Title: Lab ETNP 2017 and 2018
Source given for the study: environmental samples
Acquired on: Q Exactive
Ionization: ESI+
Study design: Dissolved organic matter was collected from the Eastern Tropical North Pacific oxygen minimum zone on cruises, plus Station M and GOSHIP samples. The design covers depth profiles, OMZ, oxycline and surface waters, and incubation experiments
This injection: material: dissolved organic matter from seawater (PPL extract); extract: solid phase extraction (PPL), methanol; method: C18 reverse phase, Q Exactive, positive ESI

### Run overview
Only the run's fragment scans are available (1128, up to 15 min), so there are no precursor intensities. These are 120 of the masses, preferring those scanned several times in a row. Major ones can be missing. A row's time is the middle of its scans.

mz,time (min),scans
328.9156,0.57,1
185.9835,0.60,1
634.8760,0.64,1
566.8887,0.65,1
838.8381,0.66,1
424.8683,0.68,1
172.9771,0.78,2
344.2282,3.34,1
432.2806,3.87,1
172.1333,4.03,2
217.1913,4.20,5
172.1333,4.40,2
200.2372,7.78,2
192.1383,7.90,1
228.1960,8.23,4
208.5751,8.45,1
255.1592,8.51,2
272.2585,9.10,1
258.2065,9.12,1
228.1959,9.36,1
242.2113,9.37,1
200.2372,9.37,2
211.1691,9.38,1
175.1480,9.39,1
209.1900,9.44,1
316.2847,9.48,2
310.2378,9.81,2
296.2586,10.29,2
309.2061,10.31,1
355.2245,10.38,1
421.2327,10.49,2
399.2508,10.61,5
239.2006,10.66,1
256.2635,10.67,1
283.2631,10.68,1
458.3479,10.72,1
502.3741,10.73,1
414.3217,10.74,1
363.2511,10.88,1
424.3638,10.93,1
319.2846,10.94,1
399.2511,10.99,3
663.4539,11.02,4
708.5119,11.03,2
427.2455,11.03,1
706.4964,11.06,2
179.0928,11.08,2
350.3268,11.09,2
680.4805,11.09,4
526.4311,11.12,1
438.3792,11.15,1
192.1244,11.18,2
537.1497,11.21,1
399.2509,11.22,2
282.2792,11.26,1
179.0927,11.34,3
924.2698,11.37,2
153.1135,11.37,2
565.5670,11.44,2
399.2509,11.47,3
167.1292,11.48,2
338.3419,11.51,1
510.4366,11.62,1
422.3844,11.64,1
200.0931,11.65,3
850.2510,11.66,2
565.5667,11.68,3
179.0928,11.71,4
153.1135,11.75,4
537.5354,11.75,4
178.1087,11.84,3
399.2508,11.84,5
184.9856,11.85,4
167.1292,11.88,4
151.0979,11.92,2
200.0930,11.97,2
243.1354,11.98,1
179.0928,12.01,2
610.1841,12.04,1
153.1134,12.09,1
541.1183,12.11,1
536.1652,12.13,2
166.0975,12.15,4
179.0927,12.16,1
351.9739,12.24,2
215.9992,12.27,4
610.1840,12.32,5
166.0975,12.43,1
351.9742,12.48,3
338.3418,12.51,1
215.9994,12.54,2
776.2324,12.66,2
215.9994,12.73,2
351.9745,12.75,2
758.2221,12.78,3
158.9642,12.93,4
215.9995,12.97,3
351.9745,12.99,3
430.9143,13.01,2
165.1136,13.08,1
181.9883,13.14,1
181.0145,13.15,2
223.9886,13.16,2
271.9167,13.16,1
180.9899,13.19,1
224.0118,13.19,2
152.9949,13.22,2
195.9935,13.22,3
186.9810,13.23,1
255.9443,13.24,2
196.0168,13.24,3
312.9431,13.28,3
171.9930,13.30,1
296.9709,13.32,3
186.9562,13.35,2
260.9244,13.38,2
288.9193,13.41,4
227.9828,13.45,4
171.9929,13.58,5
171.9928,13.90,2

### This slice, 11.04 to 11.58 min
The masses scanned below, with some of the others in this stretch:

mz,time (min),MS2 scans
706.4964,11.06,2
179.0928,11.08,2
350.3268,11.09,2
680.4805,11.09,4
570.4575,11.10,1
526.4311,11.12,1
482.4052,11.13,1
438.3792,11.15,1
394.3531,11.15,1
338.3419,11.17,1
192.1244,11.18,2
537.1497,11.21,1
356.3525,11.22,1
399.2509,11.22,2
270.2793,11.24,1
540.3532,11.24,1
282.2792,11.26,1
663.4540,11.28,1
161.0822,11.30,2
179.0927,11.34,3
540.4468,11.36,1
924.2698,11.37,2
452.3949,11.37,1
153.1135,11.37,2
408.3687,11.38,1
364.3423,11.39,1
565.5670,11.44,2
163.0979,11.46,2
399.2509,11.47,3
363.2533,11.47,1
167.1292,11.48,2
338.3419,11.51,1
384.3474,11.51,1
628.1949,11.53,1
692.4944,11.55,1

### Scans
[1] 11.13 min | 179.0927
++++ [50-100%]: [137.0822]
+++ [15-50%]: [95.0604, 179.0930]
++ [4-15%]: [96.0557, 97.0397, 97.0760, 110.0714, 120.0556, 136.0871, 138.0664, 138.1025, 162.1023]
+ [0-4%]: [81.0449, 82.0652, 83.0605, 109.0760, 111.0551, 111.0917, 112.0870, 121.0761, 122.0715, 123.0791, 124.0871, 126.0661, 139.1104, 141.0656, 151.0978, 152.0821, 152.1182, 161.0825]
The ion is C8H11N4O+. Confidence 0.96.
Peaks:
95.0604 C5H7N2+
96.0557 C4H6N3+
97.0397 C4H5N2O+
97.0760 C5H9N2+
110.0714 C5H8N3+
120.0556 C6H6N3+
136.0871 C7H10N3+
137.0822 C6H9N4+
138.0664 C6H8N3O+
179.0930 C8H11N4O+ (precursor)

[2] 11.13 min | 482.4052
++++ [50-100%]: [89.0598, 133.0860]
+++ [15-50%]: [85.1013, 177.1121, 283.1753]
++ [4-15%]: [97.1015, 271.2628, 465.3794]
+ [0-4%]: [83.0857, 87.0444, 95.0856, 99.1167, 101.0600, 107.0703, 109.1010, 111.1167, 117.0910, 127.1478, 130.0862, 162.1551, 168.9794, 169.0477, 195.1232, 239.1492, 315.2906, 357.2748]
C25H56NO7+; most likely C25H52O7 as [M+NH4]+. No structure assigned. Confidence 0.99. Likely class: Organooxygen compounds.
Peaks:
85.1013 C6H13+
97.1015 C7H13+
283.1753 C12H27O7+
465.3794 C25H53O7+

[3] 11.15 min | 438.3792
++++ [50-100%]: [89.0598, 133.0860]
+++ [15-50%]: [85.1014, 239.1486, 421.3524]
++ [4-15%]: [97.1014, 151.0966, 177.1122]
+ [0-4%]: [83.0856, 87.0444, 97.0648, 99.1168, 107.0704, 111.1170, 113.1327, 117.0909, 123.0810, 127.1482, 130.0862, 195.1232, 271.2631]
C23H52NO6+; most likely C23H48O6 as [M+NH4]+. No structure assigned. Confidence 0.99. Likely class: Organooxygen compounds.
Peaks:
85.1014 C6H13+
97.1014 C7H13+
151.0966 C6H15O4+
239.1486 C10H23O6+
421.3524 C23H49O6+

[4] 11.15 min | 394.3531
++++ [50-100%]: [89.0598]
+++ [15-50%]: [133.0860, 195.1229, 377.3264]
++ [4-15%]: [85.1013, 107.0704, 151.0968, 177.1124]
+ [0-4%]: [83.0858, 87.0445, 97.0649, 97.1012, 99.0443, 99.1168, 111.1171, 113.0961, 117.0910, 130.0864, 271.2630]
C21H48NO5+; most likely C21H44O5 as [M+NH4]+. No structure assigned. Confidence 0.95.
Peaks:
85.1013 C6H13+
107.0704 C4H11O3+
151.0968 C6H15O4+
195.1229 C8H19O5+
377.3264 C21H45O5+
Ranked candidates for C21H44O5 [M+NH4]+:
2-[2-[2-(2-tridecoxyethoxy)ethoxy]ethoxy]ethanol, CCCCCCCCCCCCCOCCOCCOCCOCCO (0.13)
2-[2-[2-(2-tridecan-7-yloxyethoxy)ethoxy]ethoxy]ethanol, CCCCCCC(CCCCCC)OCCOCCOCCOCCO (0.06)
CCCCCCCCCCCC(C)OCCOCCOCCOCCO (in silico) (0.04)
something else (0.77)

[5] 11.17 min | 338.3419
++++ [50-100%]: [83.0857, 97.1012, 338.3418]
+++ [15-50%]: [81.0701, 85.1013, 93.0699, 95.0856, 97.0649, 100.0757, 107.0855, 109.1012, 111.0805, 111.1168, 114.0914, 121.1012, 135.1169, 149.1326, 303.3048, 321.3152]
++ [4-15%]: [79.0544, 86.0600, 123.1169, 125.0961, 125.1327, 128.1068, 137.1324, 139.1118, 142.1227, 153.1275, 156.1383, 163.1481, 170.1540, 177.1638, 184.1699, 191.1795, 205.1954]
[M+H]+ of FA 22:1 amide, C22H43NO; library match, given at the level the spectrum supports. Double-bond position and branching are not determined.
Peaks:
81.0701 C6H9+
83.0857 C6H11+
85.1013 C6H13+
86.0600 C4H8NO+
93.0699 C7H9+
95.0856 C7H11+
97.0649 C6H9O+
97.1012 C7H13+
100.0757 C5H10NO+
107.0855 C8H11+
109.1012 C8H13+
111.0805 C7H11O+
111.1168 C8H15+
114.0914 C6H12NO+
121.1012 C9H13+
123.1169 C9H15+
125.0961 C8H13O+
125.1327 C9H17+
128.1068 C7H14NO+
135.1169 C10H15+
137.1324 C10H17+
139.1118 C9H15O+
142.1227 C8H16NO+
149.1326 C11H17+
153.1275 C10H17O+
156.1383 C9H18NO+
163.1481 C12H19+
170.1540 C10H20NO+
177.1638 C13H21+
184.1699 C11H22NO+
303.3048 C22H39+
321.3152 C22H41O+
338.3418 C22H44NO+ (precursor)

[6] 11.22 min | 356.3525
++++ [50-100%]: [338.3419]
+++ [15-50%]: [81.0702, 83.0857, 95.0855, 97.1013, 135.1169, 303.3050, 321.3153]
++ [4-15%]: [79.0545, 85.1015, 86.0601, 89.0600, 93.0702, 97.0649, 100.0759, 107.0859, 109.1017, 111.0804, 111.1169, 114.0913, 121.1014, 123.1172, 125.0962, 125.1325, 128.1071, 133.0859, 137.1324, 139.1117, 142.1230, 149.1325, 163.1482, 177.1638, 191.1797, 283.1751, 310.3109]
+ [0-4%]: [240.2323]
The ion is C22H46NO2+. Confidence 1.00. Likely class: Fatty Acyls.
Peaks:
79.0545 C6H7+
81.0702 C6H9+
83.0857 C6H11+
85.1015 C6H13+
86.0601 C4H8NO+
93.0702 C7H9+
95.0855 C7H11+
97.0649 C6H9O+
97.1013 C7H13+
100.0759 C5H10NO+
107.0859 C8H11+
109.1017 C8H13+
111.0804 C7H11O+
111.1169 C8H15+
114.0913 C6H12NO+
121.1014 C9H13+
123.1172 C9H15+
125.0962 C8H13O+
125.1325 C9H17+
128.1071 C7H14NO+
135.1169 C10H15+
137.1324 C10H17+
139.1117 C9H15O+
142.1230 C8H16NO+
149.1325 C11H17+
163.1482 C12H19+
177.1638 C13H21+
191.1797 C14H23+
303.3050 C22H39+
310.3109 C20H40NO+
321.3153 C22H41O+
338.3419 C22H44NO+

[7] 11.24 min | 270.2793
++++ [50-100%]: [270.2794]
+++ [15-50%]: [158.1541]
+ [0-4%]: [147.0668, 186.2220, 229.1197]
The ion is C17H36NO+. Confidence 1.00.
Peaks:
158.1541 C9H20NO+
270.2794 C17H36NO+ (precursor)
Ranked candidates for C17H35NO [M+H]+:
N-octylnonanamide, CCCCCCCCNC(=O)CCCCCCCC (0.21)
something else (0.79)

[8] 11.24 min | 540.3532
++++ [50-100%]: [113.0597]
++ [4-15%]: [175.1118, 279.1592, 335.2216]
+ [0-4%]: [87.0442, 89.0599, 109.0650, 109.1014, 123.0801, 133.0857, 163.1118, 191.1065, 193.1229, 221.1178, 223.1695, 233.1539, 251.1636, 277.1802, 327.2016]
Best ion formula, uncertain: C29H50NO8+. Confidence 0.65.
Peaks:
113.0597 C6H9O2+
175.1118 C12H15O+
279.1592 C16H23O4+
335.2216 C20H31O4+

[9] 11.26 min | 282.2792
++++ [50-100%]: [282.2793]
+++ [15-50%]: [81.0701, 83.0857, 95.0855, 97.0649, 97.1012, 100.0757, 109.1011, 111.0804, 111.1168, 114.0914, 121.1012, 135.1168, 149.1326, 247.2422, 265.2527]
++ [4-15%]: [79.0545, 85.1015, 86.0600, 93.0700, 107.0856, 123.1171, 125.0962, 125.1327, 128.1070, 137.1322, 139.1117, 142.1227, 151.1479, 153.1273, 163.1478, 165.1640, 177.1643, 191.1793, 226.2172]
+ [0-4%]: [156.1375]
The ion is C18H36NO+. Confidence 1.00. Likely class: Fatty Acyls. Possibly formed in the source.
Peaks:
79.0545 C6H7+
81.0701 C6H9+
83.0857 C6H11+
85.1015 C6H13+
86.0600 C4H8NO+
93.0700 C7H9+
95.0855 C7H11+
97.0649 C6H9O+
97.1012 C7H13+
100.0757 C5H10NO+
107.0856 C8H11+
109.1011 C8H13+
111.0804 C7H11O+
111.1168 C8H15+
114.0914 C6H12NO+
121.1012 C9H13+
123.1171 C9H15+
125.0962 C8H13O+
125.1327 C9H17+
128.1070 C7H14NO+
135.1168 C10H15+
137.1322 C10H17+
139.1117 C9H15O+
142.1227 C8H16NO+
149.1326 C11H17+
151.1479 C11H19+
153.1273 C10H17O+
156.1375 C9H18NO+
165.1640 C12H21+
226.2172 C14H28NO+
247.2422 C18H31+
265.2527 C18H33O+
282.2793 C18H36NO+ (precursor)

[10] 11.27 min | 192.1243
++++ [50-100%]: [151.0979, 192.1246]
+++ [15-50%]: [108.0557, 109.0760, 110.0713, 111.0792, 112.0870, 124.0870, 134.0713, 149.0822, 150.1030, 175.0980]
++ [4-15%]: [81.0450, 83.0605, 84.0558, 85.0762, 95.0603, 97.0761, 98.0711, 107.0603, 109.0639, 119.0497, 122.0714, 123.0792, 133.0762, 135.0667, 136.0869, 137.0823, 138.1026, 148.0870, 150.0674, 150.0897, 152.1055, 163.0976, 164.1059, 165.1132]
The ion is C9H14N5+. Confidence 0.98.
Peaks:
81.0450 C4H5N2+
83.0605 C4H7N2+
84.0558 C3H6N3+
85.0762 C4H9N2+
95.0603 C5H7N2+
97.0761 C5H9N2+
98.0711 C4H8N3+
107.0603 C6H7N2+
108.0557 C5H6N3+
109.0760 C6H9N2+
110.0713 C5H8N3+
112.0870 C5H10N3+
122.0714 C6H8N3+
123.0792 C6H9N3+•
124.0870 C6H10N3+
133.0762 C8H9N2+
134.0713 C7H8N3+
135.0667 C6H7N4+
136.0869 C7H10N3+
137.0823 C6H9N4+
138.1026 C7H12N3+
148.0870 C8H10N3+
149.0822 C7H9N4+
150.0897 C7H10N4+•
150.1030 C8H12N3+
151.0979 C7H11N4+
152.1055 C7H12N4+•
163.0976 C8H11N4+
165.1132 C8H13N4+
175.0980 C9H11N4+
192.1246 C9H14N5+ (precursor)

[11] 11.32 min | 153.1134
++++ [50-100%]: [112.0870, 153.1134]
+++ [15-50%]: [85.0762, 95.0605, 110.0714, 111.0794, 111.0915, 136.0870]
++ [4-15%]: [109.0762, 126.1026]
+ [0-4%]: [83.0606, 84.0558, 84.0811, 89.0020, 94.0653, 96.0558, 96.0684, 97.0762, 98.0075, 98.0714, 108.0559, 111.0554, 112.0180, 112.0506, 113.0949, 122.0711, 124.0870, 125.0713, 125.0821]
The ion is C7H13N4+. Confidence 1.00.
Peaks:
85.0762 C4H9N2+
95.0605 C5H7N2+
109.0762 C6H9N2+
110.0714 C5H8N3+
111.0915 C6H11N2+
112.0870 C5H10N3+
126.1026 C6H12N3+
136.0870 C7H10N3+
153.1134 C7H13N4+ (precursor)

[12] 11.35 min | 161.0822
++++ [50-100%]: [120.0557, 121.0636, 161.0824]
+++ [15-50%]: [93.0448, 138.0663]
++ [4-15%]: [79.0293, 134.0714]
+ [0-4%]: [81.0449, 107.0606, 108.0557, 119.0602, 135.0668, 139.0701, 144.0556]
The ion is C8H9N4+. Confidence 1.00.
Peaks:
79.0293 C4H3N2+
93.0448 C5H5N2+
120.0557 C6H6N3+
121.0636 C6H7N3+•
134.0714 C7H8N3+
161.0824 C8H9N4+ (precursor)

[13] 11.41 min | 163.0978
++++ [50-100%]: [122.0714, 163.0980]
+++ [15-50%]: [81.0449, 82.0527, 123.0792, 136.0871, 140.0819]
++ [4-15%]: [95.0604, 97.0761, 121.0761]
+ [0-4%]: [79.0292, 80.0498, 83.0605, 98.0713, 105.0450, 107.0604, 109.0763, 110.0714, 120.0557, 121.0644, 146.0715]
The ion is C8H11N4+. Confidence 1.00.
Peaks:
81.0449 C4H5N2+
95.0604 C5H7N2+
97.0761 C5H9N2+
121.0761 C7H9N2+
122.0714 C6H8N3+
123.0792 C6H9N3+•
136.0871 C7H10N3+
163.0980 C8H11N4+ (precursor)

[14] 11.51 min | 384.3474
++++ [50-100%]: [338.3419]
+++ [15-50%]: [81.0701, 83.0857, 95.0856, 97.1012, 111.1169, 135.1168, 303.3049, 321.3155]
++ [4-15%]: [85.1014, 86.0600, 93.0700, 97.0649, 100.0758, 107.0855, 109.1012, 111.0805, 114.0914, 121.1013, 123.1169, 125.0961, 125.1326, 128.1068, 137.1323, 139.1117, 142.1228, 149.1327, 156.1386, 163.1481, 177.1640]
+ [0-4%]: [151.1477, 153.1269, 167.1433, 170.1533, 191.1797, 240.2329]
C23H46NO3+; most likely C23H45NO3 as [M+H]+. No structure assigned. Confidence 0.98.
Peaks:
81.0701 C6H9+
83.0857 C6H11+
85.1014 C6H13+
86.0600 C4H8NO+
93.0700 C7H9+
95.0856 C7H11+
97.0649 C6H9O+
97.1012 C7H13+
100.0758 C5H10NO+
107.0855 C8H11+
109.1012 C8H13+
111.0805 C7H11O+
111.1169 C8H15+
114.0914 C6H12NO+
121.1013 C9H13+
123.1169 C9H15+
125.0961 C8H13O+
125.1326 C9H17+
128.1068 C7H14NO+
135.1168 C10H15+
137.1323 C10H17+
139.1117 C9H15O+
142.1228 C8H16NO+
149.1327 C11H17+
156.1386 C9H18NO+
163.1481 C12H19+
177.1640 C13H21+
303.3049 C22H39+
321.3155 C22H41O+
338.3419 C22H44NO+
Ranked candidates for C23H45NO3 [M+H]+:
23-amino-23-oxotricosanoic acid, NC(=O)CCCCCCCCCCCCCCCCCCCCCC(=O)O (0.14)
something else (0.86)

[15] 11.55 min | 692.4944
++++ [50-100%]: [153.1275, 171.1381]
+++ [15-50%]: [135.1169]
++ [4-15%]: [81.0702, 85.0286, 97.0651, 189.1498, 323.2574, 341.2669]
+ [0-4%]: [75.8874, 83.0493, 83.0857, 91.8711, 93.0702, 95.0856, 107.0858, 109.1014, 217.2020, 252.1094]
C36H70NO11+; most likely C36H66O11 as [M+NH4]+. No structure assigned. Confidence 0.99.
Peaks:
81.0702 C6H9+
85.0286 C4H5O2+
97.0651 C6H9O+
135.1169 C10H15+
153.1275 C10H17O+
171.1381 C10H19O2+
323.2574 C20H35O3+
Ranked candidates for C36H66O11 [M+NH4]+:
CCCCCCCC(CC(=O)O)OC(=O)CC(CCCCCCC)OC(=O)CC(CCCCCCC)OC1OC(C)C(O)C(O)C1O (in silico) (0.15)
something else (0.85)

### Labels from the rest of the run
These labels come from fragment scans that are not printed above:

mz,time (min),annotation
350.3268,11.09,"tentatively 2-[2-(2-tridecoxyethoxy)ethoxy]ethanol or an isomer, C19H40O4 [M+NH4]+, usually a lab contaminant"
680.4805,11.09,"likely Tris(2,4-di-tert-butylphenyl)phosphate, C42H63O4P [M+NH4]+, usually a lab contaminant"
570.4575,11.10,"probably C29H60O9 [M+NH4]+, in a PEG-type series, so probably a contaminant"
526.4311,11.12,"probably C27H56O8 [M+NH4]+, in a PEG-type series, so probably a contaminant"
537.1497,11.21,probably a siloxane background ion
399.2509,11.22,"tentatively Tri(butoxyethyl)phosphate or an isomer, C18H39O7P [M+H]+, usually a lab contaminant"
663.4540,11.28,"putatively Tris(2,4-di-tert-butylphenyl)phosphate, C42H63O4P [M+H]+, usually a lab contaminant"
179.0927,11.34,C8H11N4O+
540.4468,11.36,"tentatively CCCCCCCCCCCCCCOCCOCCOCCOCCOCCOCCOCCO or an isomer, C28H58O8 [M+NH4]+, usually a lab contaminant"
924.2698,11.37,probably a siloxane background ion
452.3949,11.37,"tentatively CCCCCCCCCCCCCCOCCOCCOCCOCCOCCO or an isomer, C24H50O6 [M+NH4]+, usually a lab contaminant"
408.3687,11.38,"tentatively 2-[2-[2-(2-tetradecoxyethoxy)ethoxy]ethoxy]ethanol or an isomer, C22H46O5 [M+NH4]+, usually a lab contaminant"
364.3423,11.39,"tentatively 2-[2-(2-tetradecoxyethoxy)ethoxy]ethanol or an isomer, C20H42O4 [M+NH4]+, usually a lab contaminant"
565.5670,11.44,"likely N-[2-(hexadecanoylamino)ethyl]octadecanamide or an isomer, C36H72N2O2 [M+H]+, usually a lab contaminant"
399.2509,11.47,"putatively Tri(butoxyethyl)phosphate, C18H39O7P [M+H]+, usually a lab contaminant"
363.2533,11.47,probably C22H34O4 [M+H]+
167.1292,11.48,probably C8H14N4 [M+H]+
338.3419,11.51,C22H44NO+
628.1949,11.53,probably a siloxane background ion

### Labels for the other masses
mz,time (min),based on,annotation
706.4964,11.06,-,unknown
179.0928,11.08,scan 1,C8H11N4O+
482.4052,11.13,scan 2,"probably C25H52O7 [M+NH4]+, in a PEG-type series, so probably a contaminant"
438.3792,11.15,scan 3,"probably C23H48O6 [M+NH4]+, in a PEG-type series, so probably a contaminant"
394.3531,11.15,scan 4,"probably C21H44O5 [M+NH4]+, in a PEG-type series, so probably a contaminant"
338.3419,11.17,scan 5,"putatively FA 22:1 amide, C22H43NO [M+H]+, usually a lab contaminant"
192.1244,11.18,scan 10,C9H14N5+
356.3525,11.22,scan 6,C22H46NO2+
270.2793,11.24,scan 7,C17H36NO+
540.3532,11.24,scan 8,tentatively C29H50NO8+
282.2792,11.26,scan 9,C18H36NO+
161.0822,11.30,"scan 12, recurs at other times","C8H9N4+ (perhaps background, or a peak's tail)"
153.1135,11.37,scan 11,C7H13N4+
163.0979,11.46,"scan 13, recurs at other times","C8H11N4+ (perhaps background, or a peak's tail)"
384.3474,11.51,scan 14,probably C23H45NO3 [M+H]+
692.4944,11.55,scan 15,probably C36H66O11 [M+NH4]+